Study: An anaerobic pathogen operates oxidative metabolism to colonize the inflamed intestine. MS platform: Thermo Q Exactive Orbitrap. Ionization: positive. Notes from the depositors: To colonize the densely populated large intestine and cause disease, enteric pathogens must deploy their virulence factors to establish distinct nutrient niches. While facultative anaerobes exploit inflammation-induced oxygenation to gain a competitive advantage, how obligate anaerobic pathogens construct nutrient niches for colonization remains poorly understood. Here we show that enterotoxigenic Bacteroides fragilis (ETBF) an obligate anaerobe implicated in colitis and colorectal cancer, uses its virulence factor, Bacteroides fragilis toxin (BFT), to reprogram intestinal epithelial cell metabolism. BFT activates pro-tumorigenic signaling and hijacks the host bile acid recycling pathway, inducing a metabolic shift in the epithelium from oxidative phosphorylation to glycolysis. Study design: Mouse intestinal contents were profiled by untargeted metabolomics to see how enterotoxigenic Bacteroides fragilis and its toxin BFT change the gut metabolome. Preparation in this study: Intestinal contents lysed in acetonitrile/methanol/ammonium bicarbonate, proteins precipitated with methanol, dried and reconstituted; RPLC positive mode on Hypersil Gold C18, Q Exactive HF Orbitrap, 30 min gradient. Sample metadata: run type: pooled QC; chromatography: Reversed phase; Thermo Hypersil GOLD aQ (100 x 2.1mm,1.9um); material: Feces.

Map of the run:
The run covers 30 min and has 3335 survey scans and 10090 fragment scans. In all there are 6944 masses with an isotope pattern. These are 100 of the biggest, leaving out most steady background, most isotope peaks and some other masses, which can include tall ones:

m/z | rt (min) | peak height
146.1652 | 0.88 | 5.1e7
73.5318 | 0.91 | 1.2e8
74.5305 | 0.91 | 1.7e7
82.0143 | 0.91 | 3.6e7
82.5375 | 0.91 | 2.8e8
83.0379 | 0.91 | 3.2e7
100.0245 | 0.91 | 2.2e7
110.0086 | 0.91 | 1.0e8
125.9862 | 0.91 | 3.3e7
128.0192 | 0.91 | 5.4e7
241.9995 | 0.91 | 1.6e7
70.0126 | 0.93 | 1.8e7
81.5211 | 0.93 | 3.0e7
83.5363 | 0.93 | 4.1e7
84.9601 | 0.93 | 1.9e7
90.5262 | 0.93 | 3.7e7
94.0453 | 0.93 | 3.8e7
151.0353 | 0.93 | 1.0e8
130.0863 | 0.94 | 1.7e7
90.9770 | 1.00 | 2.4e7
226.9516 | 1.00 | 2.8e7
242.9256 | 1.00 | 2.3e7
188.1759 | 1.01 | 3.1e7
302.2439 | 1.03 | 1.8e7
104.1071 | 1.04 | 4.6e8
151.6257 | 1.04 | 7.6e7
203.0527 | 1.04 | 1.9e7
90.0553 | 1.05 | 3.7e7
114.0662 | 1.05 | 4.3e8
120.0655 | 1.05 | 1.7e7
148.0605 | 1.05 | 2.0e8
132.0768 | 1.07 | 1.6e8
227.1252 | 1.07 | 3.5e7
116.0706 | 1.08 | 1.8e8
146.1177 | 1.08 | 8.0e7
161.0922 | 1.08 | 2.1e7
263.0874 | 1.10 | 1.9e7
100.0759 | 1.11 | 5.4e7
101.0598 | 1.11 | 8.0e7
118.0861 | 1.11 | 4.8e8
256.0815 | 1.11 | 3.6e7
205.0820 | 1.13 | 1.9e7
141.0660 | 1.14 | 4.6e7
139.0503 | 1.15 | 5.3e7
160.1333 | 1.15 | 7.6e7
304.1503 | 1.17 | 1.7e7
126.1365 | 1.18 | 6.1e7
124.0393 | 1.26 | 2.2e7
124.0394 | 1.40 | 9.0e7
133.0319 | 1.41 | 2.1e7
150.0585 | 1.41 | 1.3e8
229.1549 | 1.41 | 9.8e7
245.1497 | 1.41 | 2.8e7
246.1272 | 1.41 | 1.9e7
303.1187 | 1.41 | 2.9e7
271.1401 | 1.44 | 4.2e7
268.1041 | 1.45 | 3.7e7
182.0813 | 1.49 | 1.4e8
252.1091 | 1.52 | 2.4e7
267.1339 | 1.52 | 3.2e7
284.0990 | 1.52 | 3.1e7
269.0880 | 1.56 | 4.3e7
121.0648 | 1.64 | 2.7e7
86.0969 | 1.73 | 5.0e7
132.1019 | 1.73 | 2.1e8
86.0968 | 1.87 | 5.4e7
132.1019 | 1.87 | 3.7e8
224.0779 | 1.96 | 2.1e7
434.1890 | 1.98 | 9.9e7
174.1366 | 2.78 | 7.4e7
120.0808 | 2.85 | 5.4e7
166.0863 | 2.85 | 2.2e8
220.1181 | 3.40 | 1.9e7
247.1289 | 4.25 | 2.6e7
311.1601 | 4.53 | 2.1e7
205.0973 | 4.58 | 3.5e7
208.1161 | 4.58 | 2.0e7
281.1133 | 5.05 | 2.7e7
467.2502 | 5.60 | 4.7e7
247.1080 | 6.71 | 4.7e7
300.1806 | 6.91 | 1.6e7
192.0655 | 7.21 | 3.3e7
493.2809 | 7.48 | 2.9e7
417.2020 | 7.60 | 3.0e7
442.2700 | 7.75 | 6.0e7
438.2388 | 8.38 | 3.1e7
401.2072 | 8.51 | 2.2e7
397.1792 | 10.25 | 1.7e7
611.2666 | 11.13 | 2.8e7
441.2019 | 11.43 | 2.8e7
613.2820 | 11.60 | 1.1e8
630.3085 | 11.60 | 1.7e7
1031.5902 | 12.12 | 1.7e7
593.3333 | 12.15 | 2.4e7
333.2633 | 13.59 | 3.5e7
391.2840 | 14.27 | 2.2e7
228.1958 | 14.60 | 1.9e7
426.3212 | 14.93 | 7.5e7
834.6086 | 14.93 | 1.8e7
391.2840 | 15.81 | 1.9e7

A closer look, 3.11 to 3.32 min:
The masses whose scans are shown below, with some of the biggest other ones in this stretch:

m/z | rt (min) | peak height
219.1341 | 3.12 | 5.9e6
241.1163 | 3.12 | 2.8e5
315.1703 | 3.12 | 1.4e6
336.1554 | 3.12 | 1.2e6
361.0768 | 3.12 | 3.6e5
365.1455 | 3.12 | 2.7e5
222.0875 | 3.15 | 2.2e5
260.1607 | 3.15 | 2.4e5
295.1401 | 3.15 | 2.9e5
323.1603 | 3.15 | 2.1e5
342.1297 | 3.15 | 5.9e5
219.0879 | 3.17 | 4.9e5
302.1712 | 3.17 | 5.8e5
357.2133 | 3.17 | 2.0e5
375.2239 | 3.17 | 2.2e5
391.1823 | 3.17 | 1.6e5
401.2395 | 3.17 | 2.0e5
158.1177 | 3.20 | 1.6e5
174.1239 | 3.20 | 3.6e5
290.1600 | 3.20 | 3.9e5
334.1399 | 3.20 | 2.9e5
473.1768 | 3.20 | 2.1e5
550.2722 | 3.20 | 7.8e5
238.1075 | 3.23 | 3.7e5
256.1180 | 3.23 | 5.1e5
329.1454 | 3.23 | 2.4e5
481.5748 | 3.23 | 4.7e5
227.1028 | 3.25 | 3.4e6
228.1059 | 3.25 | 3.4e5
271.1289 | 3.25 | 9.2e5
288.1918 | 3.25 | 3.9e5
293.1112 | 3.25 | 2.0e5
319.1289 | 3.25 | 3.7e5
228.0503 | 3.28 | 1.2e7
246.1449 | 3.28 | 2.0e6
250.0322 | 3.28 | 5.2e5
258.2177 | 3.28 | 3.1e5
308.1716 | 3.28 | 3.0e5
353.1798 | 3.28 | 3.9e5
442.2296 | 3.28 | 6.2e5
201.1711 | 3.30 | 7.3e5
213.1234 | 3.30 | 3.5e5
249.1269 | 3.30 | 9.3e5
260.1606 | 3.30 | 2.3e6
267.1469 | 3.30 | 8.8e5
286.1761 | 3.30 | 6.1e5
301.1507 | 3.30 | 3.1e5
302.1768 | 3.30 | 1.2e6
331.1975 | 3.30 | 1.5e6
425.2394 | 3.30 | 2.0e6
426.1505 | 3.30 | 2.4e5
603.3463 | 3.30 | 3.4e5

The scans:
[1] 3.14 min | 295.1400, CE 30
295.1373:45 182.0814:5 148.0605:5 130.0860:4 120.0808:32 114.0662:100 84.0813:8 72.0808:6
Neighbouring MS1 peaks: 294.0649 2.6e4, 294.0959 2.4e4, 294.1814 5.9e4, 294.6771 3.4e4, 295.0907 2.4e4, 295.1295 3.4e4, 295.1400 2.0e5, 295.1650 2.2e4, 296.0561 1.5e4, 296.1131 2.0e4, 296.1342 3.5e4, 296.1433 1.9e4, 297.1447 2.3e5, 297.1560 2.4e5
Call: Ion formula probably C13H19N4O4+.
Peak assignments: 72.0808 C4H10N+; 84.0813 C5H10N+; 114.0662 C4H8N3O+; 120.0808 C8H10N+; 148.0605 C5H10NO4+; 182.0814 C9H12NO3+; 295.1373 precursor

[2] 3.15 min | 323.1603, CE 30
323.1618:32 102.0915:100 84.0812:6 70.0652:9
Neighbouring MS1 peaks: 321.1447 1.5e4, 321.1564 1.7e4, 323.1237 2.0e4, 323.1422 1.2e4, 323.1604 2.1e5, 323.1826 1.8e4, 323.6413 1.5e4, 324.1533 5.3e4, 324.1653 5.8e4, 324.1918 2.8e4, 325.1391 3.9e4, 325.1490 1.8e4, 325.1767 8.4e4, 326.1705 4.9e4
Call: Ion formula probably C16H23N2O5+. A better scan would help confirm this.
Peak assignments: 70.0652 C4H8N+; 84.0812 C5H10N+; 102.0915 C5H12NO+; 323.1618 precursor

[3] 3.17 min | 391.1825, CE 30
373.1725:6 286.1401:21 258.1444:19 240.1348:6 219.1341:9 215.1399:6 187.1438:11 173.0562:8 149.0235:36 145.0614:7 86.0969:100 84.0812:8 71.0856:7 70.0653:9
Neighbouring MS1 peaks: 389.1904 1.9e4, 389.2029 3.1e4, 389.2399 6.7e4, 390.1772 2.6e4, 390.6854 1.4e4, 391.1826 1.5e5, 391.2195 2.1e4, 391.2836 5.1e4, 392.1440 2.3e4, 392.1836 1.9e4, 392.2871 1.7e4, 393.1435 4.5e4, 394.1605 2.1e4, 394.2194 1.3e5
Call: C15H27N4O8+; most likely C15H26N4O8 as [M+H]+. No structure assigned.
Peak assignments: 70.0653 C4H8N+; 71.0856 C5H11+; 84.0812 C5H10N+; 86.0969 C5H12N+; 145.0614 C5H9N2O3+; 149.0235 C8H5O3+; 173.0562 C6H9N2O4+; 187.1438 C9H19N2O2+; 215.1399 C10H19N2O3+; 219.1341 C9H19N2O4+; 240.1348 C11H18N3O3+; 258.1444 C11H20N3O4+; 286.1401 C12H20N3O5+; 373.1725 C15H25N4O7+

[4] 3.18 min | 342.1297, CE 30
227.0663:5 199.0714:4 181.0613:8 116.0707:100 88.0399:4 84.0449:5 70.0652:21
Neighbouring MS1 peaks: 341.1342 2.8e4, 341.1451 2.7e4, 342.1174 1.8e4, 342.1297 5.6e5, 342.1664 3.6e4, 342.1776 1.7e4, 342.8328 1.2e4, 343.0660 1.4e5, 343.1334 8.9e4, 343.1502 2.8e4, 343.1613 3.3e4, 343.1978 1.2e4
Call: C14H20N3O7+; most likely C14H19N3O7 as [M+H]+. No structure assigned.
Peak assignments: 70.0652 C4H8N+; 84.0449 C4H6NO+; 116.0707 C5H10NO2+; 181.0613 C8H9N2O3+; 227.0663 C9H11N2O5+
Ranked candidates: O=C(O)CC(NC(=O)C1CCC(=O)N1)C(=O)N1CCCC1C(=O)O as [M+H]+ (in silico) 0.21; Glu-Asp-Pro, NC(CCC(=O)O)C(=O)NC(CC(=O)O)C(=O)N1CCCC1C(=O)O as [M+H-H2O]+ 0.03; something else 0.76

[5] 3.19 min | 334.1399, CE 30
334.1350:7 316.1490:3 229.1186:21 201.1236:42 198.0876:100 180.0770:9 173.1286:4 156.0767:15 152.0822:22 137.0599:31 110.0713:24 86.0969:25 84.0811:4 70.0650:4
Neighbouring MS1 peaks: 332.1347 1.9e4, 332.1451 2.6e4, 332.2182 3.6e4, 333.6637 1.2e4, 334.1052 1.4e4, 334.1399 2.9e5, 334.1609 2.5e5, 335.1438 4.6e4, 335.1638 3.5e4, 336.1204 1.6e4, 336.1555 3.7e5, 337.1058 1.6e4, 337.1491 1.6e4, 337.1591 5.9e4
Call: C16H20N3O5+; most likely C16H19N3O5 as [M+H]+. No structure assigned. Class: Carboxylic acids and derivatives.
Peak assignments: 84.0811 C5H10N+; 86.0969 C5H12N+; 110.0713 C5H8N3+; 137.0599 C8H9O2+; 152.0822 C7H10N3O+; 156.0767 C6H10N3O2+; 180.0770 C8H10N3O2+; 198.0876 C8H12N3O3+; 229.1186 C10H17N2O4+

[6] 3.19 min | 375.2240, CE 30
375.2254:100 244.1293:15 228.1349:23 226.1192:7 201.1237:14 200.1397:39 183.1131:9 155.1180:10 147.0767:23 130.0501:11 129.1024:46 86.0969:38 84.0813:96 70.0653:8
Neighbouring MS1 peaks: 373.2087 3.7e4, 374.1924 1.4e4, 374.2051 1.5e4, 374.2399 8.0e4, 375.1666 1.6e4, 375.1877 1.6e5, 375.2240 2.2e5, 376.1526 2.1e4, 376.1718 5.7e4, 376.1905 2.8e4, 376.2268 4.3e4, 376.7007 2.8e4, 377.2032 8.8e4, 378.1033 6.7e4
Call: Tentatively Asp-Lys-Leu, CC(C)CC(NC(=O)C(CCCCN)NC(=O)C(N)CC(=O)O)C(=O)O or a related isomer (C16H30N4O6, [M+H]+). Class: Polypeptides.
Peak assignments: 70.0653 C4H8N+; 84.0813 C5H10N+; 86.0969 C5H12N+; 129.1024 C6H13N2O+; 130.0501 C5H8NO3+; 147.0767 C5H11N2O3+; 155.1180 C8H15N2O+; 183.1131 C9H15N2O2+; 200.1397 C9H18N3O2+; 201.1237 C9H17N2O3+; 226.1192 C10H16N3O3+; 228.1349 C10H18N3O3+; 244.1293 C10H18N3O4+; 375.2254 precursor
Ranked candidates for C16H30N4O6 [M+H]+: Asp-Lys-Leu, CC(C)CC(NC(=O)C(CCCCN)NC(=O)C(N)CC(=O)O)C(=O)O 0.09; Asp-Lys-Ile, CCC(C)C(NC(=O)C(CCCCN)NC(=O)C(N)CC(=O)O)C(=O)O 0.05; something else 0.86

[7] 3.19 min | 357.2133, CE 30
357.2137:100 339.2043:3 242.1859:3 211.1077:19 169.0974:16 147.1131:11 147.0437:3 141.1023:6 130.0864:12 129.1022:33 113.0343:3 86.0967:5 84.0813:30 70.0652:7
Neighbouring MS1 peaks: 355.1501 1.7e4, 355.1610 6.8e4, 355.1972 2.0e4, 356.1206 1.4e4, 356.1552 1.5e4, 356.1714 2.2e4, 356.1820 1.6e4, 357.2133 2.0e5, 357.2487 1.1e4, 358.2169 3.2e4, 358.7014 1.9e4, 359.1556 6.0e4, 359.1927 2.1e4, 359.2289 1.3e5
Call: Comes out with scan 6, and the two masses fit one molecule, C16H30N4O6, as [M+H]+ there and [M+H-H2O]+ here. So this ion is probably C16H29N4O5+.
Peak assignments: 70.0652 C4H8N+; 84.0813 C5H10N+; 86.0967 C5H12N+; 113.0343 C4H5N2O2+; 129.1022 C6H13N2O+; 130.0864 C6H12NO2+; 141.1023 C7H13N2O+; 147.0437 C9H7O2+; 147.1131 C6H15N2O2+; 169.0974 C8H13N2O2+; 211.1077 C10H15N2O3+; 242.1859 C12H24N3O2+; 357.2137 precursor

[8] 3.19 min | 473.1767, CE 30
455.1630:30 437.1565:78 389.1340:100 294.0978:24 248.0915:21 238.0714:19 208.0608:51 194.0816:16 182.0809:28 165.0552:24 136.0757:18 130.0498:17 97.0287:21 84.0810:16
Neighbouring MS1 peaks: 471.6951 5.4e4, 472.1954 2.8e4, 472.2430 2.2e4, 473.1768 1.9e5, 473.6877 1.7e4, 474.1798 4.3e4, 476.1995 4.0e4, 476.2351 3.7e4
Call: C20H29N2O11+; most likely C20H28N2O11 as [M+H]+. No structure assigned. Class: Carboxylic acids and derivatives.
Peak assignments: 84.0810 C5H10N+; 97.0287 C5H5O2+; 130.0498 C5H8NO3+; 136.0757 C8H10NO+; 165.0552 C9H9O3+; 182.0809 C9H12NO3+; 194.0816 C10H12NO3+; 208.0608 C10H10NO4+; 238.0714 C11H12NO5+; 248.0915 C13H14NO4+; 294.0978 C14H16NO6+; 389.1340 C19H21N2O7+; 437.1565 C20H25N2O9+
Ranked candidates for C20H28N2O11 [M+H]+: O=C(CCC(NCC(=O)C(O)C(O)C(O)CO)C(=O)O)NC(Cc1ccc(O)cc1)C(=O)O (in silico) 0.12; something else 0.88

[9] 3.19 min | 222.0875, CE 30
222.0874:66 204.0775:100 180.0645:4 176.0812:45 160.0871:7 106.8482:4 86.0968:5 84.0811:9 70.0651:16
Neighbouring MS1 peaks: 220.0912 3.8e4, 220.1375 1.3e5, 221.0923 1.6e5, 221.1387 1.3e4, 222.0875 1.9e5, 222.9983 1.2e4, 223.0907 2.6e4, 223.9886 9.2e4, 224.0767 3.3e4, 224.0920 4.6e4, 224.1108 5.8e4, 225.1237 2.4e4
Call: The ion is C10H12N3O3+.
Peak assignments: 70.0651 C4H8N+; 160.0871 C9H10N3+; 176.0812 C9H10N3O+; 204.0775 C10H10N3O2+; 222.0874 precursor

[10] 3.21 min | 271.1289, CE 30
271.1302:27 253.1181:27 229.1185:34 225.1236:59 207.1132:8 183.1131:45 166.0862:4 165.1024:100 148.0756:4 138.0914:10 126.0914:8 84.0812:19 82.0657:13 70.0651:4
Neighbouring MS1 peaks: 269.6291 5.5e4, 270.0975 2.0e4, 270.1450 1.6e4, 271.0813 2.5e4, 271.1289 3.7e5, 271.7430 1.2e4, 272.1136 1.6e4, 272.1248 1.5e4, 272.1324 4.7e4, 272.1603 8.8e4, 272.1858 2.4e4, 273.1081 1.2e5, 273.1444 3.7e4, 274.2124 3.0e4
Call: C12H19N2O5+; most likely C12H18N2O5 as [M+H]+. No structure assigned. Class: Carboxylic acids and derivatives.
Peak assignments: 70.0651 C4H8N+; 82.0657 C5H8N+; 84.0812 C5H10N+; 126.0914 C7H12NO+; 138.0914 C8H12NO+; 148.0756 C9H10NO+; 165.1024 C9H13N2O+; 166.0862 C9H12NO2+; 183.1131 C9H15N2O2+; 207.1132 C11H15N2O2+; 225.1236 C11H17N2O3+; 229.1185 C10H17N2O4+; 253.1181 C12H17N2O4+; 271.1302 precursor

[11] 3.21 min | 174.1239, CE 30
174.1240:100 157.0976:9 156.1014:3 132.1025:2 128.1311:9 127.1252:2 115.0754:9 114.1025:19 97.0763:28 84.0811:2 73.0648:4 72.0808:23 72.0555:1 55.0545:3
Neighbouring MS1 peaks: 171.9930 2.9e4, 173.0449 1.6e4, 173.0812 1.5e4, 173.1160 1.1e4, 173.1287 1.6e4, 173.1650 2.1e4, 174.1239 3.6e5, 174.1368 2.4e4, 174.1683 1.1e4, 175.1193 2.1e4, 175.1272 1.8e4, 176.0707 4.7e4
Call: C7H16N3O2+; most likely C7H15N3O2 as [M+H]+. No structure assigned. Class: Carboxylic acids and derivatives.
Peak assignments: 55.0545 C4H7+; 72.0808 C4H10N+; 73.0648 C4H9O+; 84.0811 C5H10N+; 97.0763 C5H9N2+; 114.1025 C5H12N3+; 115.0754 C6H11O2+; 132.1025 C6H14NO2+; 157.0976 C7H13N2O2+; 174.1240 precursor

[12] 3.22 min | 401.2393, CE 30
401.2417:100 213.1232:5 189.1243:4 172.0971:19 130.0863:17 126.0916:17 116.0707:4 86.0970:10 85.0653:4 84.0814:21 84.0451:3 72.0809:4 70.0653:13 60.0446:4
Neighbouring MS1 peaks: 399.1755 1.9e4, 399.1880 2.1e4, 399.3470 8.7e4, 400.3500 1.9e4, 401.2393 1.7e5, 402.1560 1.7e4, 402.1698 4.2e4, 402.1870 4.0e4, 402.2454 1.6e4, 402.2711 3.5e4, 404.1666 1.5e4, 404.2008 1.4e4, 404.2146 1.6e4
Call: Ion formula probably C18H33N4O6+. The call may need more than this one scan.
Peak assignments: 60.0446 C2H6NO+; 70.0653 C4H8N+; 72.0809 C4H10N+; 84.0451 C4H6NO+; 84.0814 C5H10N+; 85.0653 C5H9O+; 86.0970 C5H12N+; 116.0707 C5H10NO2+; 126.0916 C7H12NO+; 130.0863 C6H12NO2+; 172.0971 C8H14NO3+; 189.1243 C8H17N2O3+; 213.1232 C10H17N2O3+; 401.2417 precursor

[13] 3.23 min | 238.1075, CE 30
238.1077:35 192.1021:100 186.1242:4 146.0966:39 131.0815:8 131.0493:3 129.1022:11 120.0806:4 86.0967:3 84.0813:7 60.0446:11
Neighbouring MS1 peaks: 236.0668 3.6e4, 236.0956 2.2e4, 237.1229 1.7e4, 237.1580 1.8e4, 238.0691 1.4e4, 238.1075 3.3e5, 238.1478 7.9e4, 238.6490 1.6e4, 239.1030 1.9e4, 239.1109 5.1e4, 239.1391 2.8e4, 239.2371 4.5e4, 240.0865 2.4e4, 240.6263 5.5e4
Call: C12H16NO4+; most likely C12H15NO4 as [M+H]+. No structure assigned. Class: Carboxylic acids and derivatives.
Peak assignments: 60.0446 C2H6NO+; 84.0813 C5H10N+; 146.0966 C10H12N+; 192.1021 C11H14NO2+; 238.1077 precursor

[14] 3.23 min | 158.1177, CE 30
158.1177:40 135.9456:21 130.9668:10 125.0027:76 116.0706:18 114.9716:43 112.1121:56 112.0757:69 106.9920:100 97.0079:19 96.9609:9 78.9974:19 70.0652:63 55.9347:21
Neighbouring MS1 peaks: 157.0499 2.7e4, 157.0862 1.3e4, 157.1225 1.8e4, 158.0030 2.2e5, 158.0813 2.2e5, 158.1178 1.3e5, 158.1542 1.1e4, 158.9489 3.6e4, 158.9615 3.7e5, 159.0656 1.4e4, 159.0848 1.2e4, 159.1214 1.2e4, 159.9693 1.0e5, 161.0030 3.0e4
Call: Ion formula probably C8H16NO2+. The call may need more than this one scan. Some main peaks are unassigned, so the spectrum may be mixed. The spectrum may be mixed.

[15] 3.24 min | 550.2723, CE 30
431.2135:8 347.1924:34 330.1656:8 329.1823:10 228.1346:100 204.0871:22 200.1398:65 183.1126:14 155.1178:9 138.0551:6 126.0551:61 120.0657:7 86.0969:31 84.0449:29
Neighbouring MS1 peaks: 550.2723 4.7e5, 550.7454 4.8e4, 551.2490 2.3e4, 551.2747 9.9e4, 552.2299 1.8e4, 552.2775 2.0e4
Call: C22H40N5O11+; most likely C22H39N5O11 as [M+H]+. No structure assigned.
Peak assignments: 84.0449 C4H6NO+; 86.0969 C5H12N+; 120.0657 C4H10NO3+; 126.0551 C6H8NO2+; 138.0551 C7H8NO2+; 155.1178 C8H15N2O+; 183.1126 C9H15N2O2+; 200.1398 C9H18N3O2+; 204.0871 C8H14NO5+; 228.1346 C10H18N3O3+; 329.1823 C14H25N4O5+; 330.1656 C14H24N3O6+; 347.1924 C14H27N4O6+; 431.2135 C18H31N4O8+
Ranked candidates for C22H39N5O11 [M+H]+: CCC(C)C(NC(=O)C(N)CC(=O)NC1OC(CO)C(O)C(O)C1NC(C)=O)C(=O)NC(C(=O)O)C(C)O (in silico) 0.08; CCC(C)C(NC(=O)C(N)CC(N)=O)C(=O)NC(C(=O)O)C(C)OC1OC(CO)C(O)C(O)C1NC(C)=O (in silico) 0.03; something else 0.89

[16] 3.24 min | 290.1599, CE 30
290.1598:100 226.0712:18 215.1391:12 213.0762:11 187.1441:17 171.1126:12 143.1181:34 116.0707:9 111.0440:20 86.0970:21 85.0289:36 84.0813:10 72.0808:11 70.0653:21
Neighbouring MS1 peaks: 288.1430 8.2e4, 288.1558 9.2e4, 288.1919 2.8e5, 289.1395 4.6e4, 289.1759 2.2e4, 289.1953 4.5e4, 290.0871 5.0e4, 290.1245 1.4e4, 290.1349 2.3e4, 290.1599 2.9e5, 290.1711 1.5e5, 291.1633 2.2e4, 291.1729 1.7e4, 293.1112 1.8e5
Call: acylcarnitine; CAR 6:1;O2; C13H23NO6; [M+H]+. Only the carbons, unsaturation and extra oxygens of the chain are known.
Peak assignments: 70.0653 C4H8N+; 72.0808 C4H10N+; 84.0813 C5H10N+; 85.0289 C4H5O2+; 86.0970 C5H12N+; 111.0440 C6H7O2+; 116.0707 C5H10NO2+; 213.0762 C10H13O5+; 290.1598 precursor

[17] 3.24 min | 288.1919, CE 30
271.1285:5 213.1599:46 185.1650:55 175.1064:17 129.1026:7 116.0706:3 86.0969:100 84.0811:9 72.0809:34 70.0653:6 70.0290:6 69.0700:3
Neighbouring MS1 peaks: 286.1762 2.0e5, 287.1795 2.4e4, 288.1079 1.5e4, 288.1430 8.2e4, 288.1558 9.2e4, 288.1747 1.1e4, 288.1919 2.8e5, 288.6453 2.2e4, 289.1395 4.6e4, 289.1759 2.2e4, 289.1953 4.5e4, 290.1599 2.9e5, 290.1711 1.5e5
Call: Tentatively Ile-Val-Gly, CCC(C)C(N)C(=O)NC(C(=O)NCC(=O)O)C(C)C or a related isomer (C13H25N3O4, [M+H]+). Class: Polypeptides.
Peak assignments: 70.0290 C3H4NO+; 70.0653 C4H8N+; 72.0809 C4H10N+; 84.0811 C5H10N+; 86.0969 C5H12N+; 129.1026 C6H13N2O+; 185.1650 C10H21N2O+; 213.1599 C11H21N2O2+
Ranked candidates for C13H25N3O4 [M+H]+: Ile-Val-Gly, CCC(C)C(N)C(=O)NC(C(=O)NCC(=O)O)C(C)C 0.43; Val-Ile-Gly, CCC(C)C(NC(=O)C(N)C(C)C)C(=O)NCC(=O)O 0.04; something else 0.53

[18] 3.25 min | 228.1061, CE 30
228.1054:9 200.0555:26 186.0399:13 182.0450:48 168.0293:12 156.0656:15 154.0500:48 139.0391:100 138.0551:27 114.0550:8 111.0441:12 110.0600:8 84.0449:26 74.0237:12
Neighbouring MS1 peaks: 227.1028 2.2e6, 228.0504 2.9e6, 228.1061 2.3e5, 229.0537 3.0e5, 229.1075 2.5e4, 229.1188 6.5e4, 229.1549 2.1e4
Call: Tentatively PyroGlu-Pro, O=C1CCC(C(=O)N2CCCC2C(=O)O)N1 or a related isomer (C10H14N2O4, [M+H]+). Class: Carboxylic acids and derivatives. The selected precursor is its M+1 isotope peak. The spectrum may be mixed.

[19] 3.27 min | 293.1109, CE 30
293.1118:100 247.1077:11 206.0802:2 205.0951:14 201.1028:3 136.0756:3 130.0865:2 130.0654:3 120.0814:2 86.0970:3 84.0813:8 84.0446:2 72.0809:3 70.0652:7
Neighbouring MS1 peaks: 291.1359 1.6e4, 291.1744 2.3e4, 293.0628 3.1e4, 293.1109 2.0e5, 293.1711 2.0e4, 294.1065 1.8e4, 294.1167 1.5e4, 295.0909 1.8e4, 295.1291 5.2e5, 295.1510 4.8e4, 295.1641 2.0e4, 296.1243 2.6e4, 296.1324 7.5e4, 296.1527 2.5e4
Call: Elutes with scan 10, and the two masses fit one molecule, C12H18N2O5, as [M+H]+ there and [M+Na]+ here. So this ion is probably C12H18N2NaO5+.
Peak assignments: 70.0652 C4H8N+; 72.0809 C4H10N+; 84.0446 C4H6NO+; 84.0813 C5H10N+; 86.0970 C5H12N+; 120.0814 C8H10N+; 130.0654 C9H8N+; 130.0865 C6H12NO2+; 136.0756 C8H10NO+; 201.1028 C12H13N2O+; 205.0951 C9H14N2NaO2+; 293.1118 precursor

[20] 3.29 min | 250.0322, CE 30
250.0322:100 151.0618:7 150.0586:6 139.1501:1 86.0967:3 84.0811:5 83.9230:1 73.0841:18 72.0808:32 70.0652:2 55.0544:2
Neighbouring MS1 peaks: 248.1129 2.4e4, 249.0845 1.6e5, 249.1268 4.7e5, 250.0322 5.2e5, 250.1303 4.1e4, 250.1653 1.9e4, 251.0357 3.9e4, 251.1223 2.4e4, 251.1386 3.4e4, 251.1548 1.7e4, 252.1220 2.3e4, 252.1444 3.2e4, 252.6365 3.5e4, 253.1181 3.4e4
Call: The ion is C9H9NNaO6+. Another ion of the same compound would help confirm this.

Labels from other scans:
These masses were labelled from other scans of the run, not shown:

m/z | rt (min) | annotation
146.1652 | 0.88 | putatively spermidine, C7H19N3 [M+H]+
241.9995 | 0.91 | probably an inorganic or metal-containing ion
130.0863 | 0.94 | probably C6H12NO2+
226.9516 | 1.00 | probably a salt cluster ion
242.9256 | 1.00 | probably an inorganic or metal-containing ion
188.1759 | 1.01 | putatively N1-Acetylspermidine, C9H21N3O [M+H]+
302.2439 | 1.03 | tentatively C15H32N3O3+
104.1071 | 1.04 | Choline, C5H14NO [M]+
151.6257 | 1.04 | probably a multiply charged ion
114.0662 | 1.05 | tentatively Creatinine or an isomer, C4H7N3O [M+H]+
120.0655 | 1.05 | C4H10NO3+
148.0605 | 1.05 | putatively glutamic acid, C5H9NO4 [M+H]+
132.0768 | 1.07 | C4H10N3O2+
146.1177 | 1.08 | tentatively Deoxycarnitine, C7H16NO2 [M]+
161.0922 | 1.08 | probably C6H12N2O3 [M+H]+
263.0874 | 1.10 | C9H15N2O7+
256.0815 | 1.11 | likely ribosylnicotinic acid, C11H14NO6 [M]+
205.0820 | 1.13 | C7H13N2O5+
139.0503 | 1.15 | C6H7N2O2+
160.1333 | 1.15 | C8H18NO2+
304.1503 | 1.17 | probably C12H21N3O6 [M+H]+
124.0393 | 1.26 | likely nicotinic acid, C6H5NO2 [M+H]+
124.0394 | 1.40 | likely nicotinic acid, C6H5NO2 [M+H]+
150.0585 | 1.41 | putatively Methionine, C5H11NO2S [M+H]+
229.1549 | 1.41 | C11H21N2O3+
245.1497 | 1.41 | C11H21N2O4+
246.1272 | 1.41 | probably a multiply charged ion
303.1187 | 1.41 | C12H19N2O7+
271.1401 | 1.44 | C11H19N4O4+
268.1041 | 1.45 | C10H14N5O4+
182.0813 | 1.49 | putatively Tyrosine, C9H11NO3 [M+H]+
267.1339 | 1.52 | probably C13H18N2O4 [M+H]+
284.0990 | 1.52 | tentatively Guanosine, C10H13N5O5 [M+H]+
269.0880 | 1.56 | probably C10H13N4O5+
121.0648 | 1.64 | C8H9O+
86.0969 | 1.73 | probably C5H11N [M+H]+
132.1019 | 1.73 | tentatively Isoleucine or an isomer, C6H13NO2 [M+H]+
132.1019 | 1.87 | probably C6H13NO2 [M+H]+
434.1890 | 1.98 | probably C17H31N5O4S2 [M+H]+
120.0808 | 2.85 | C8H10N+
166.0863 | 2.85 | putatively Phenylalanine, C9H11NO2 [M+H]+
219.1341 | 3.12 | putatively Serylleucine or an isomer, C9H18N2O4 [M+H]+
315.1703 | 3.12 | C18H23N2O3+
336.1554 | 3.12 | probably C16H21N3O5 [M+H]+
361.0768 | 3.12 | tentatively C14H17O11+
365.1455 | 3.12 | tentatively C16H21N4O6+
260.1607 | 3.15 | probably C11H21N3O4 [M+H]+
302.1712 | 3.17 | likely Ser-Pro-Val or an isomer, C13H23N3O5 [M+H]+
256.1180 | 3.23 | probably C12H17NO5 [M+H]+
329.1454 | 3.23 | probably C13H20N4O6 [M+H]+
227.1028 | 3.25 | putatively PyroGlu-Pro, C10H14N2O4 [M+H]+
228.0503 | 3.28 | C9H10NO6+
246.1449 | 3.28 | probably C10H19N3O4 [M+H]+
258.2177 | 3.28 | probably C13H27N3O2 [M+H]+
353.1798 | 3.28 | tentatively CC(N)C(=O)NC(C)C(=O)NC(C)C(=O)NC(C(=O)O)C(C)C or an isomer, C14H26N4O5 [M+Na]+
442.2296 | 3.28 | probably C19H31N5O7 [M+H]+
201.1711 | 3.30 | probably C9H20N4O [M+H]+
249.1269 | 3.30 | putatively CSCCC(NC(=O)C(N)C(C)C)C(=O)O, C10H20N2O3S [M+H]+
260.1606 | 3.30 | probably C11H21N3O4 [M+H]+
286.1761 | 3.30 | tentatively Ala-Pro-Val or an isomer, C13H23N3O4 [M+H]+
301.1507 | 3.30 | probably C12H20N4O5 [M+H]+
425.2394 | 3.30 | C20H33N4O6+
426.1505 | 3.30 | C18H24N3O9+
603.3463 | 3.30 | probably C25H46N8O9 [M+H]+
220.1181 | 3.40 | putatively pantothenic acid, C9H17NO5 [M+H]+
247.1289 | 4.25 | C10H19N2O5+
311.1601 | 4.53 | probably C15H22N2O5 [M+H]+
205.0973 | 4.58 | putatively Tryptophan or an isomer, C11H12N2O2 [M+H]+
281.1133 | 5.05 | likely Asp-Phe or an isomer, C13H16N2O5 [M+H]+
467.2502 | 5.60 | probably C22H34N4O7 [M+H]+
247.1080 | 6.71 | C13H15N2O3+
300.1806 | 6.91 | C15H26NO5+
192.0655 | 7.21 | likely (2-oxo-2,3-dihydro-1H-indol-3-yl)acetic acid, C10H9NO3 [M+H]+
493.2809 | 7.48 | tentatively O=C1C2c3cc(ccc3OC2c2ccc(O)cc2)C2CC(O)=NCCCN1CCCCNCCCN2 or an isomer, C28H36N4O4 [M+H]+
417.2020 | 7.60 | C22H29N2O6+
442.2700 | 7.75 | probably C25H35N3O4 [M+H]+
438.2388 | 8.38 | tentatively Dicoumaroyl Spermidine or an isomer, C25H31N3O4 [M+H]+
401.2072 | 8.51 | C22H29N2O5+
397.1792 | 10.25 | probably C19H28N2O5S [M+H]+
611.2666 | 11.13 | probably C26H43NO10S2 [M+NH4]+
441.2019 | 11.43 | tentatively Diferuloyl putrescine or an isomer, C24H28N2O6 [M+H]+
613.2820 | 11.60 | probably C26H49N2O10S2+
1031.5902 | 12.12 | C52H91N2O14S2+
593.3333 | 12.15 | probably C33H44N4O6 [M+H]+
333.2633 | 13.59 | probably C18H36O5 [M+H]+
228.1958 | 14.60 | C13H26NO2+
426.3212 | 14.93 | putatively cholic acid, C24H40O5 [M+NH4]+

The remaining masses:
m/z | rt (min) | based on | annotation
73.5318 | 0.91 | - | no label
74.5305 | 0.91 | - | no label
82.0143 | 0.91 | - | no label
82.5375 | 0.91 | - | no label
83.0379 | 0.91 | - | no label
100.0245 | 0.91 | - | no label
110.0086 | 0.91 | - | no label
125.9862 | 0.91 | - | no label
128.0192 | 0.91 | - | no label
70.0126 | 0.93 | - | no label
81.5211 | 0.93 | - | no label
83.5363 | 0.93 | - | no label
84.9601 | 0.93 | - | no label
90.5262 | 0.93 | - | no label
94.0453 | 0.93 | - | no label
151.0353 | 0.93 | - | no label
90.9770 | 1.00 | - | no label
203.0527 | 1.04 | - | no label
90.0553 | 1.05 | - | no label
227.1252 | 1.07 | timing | probably [2M+H]+ of the molecule that gives 114.0662 (tentatively Creatinine or an isomer)
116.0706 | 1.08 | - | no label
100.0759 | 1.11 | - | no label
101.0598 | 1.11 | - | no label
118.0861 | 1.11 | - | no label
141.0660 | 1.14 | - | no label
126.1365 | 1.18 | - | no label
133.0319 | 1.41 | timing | probably [M+H-NH3]+ of the molecule that gives 150.0585 (putatively Methionine)
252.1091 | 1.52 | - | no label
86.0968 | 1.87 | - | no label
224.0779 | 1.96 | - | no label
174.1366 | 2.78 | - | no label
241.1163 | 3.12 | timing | probably [M+Na]+ of the molecule that gives 219.1341 (putatively Serylleucine or an isomer)
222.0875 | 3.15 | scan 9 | C10H12N3O3+
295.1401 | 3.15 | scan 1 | tentatively C13H19N4O4+
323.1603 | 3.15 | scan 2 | tentatively C16H23N2O5+
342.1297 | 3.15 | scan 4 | probably C14H19N3O7 [M+H]+
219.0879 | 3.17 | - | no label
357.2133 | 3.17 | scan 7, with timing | probably [M+H-H2O]+ of the molecule that gives 375.2239 (tentatively Asp-Lys-Leu or an isomer)
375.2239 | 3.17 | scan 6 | tentatively Asp-Lys-Leu or an isomer, C16H30N4O6 [M+H]+
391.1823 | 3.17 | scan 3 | probably C15H26N4O8 [M+H]+
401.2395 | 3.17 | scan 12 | tentatively C18H33N4O6+
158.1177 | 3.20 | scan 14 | tentatively C8H16NO2+ (the spectrum may be mixed)
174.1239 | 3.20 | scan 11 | probably C7H15N3O2 [M+H]+
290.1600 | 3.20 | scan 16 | CAR 6:1;O2, C13H23NO6 [M+H]+
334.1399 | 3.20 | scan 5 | probably C16H19N3O5 [M+H]+
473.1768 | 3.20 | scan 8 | probably C20H28N2O11 [M+H]+
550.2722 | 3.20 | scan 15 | probably C22H39N5O11 [M+H]+
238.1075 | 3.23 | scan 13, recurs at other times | probably C12H15NO4 [M+H]+ (perhaps background, or a peak's tail)
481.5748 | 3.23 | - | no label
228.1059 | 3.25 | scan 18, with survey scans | probably an isotope peak of 227.1028
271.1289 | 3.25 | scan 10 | probably C12H18N2O5 [M+H]+
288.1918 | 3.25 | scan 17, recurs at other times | tentatively Ile-Val-Gly or an isomer, C13H25N3O4 [M+H]+ (perhaps background, or a peak's tail)
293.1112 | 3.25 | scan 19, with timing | probably [M+Na]+ of the molecule that gives 271.1289 (C12H18N2O5)
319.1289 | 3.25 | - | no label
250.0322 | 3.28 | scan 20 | probably C9H9NNaO6+
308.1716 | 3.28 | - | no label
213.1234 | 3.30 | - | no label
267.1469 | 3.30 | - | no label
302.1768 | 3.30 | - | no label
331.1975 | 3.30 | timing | probably [M+H]+ of the molecule that gives 353.1798 (C14H26N4O5)
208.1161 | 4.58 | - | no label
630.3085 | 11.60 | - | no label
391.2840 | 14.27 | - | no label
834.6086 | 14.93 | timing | probably [2M+NH4]+ of the molecule that gives 426.3212 (putatively cholic acid)
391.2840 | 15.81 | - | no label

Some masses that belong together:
- At 1.05 min, 2 masses probably come from one molecule, tentatively Creatinine or an isomer (C4H7N3O): 114.0662 [M+H]+ and 227.1252 [2M+H]+.
- At 1.41 min, 2 masses probably come from one molecule, putatively Methionine (C5H11NO2S): 150.0585 [M+H]+ and 133.0319 [M+H-NH3]+.
- At 3.12 min, 2 masses probably come from one molecule, putatively Serylleucine or an isomer (C9H18N2O4): 219.1341 [M+H]+ and 241.1163 [M+Na]+.
- At 3.17 min, 2 masses probably come from one molecule, tentatively Asp-Lys-Leu or an isomer (C16H30N4O6): 375.2239 [M+H]+ and 357.2133 [M+H-H2O]+.
- At 3.25 min, 2 masses probably come from one molecule, C12H18N2O5: 271.1289 [M+H]+ and 293.1112 [M+Na]+.
- At 3.28 min, 2 masses probably come from one molecule, tentatively CC(N)C(=O)NC(C)C(=O)NC(C)C(=O)NC(C(=O)O)C(C)C or an isomer (C14H26N4O5): 353.1798 [M+Na]+ and 331.1975 [M+H]+.
- At 14.93 min, 2 masses probably come from one molecule, putatively cholic acid (C24H40O5): 426.3212 [M+NH4]+ and 834.6086 [2M+NH4]+.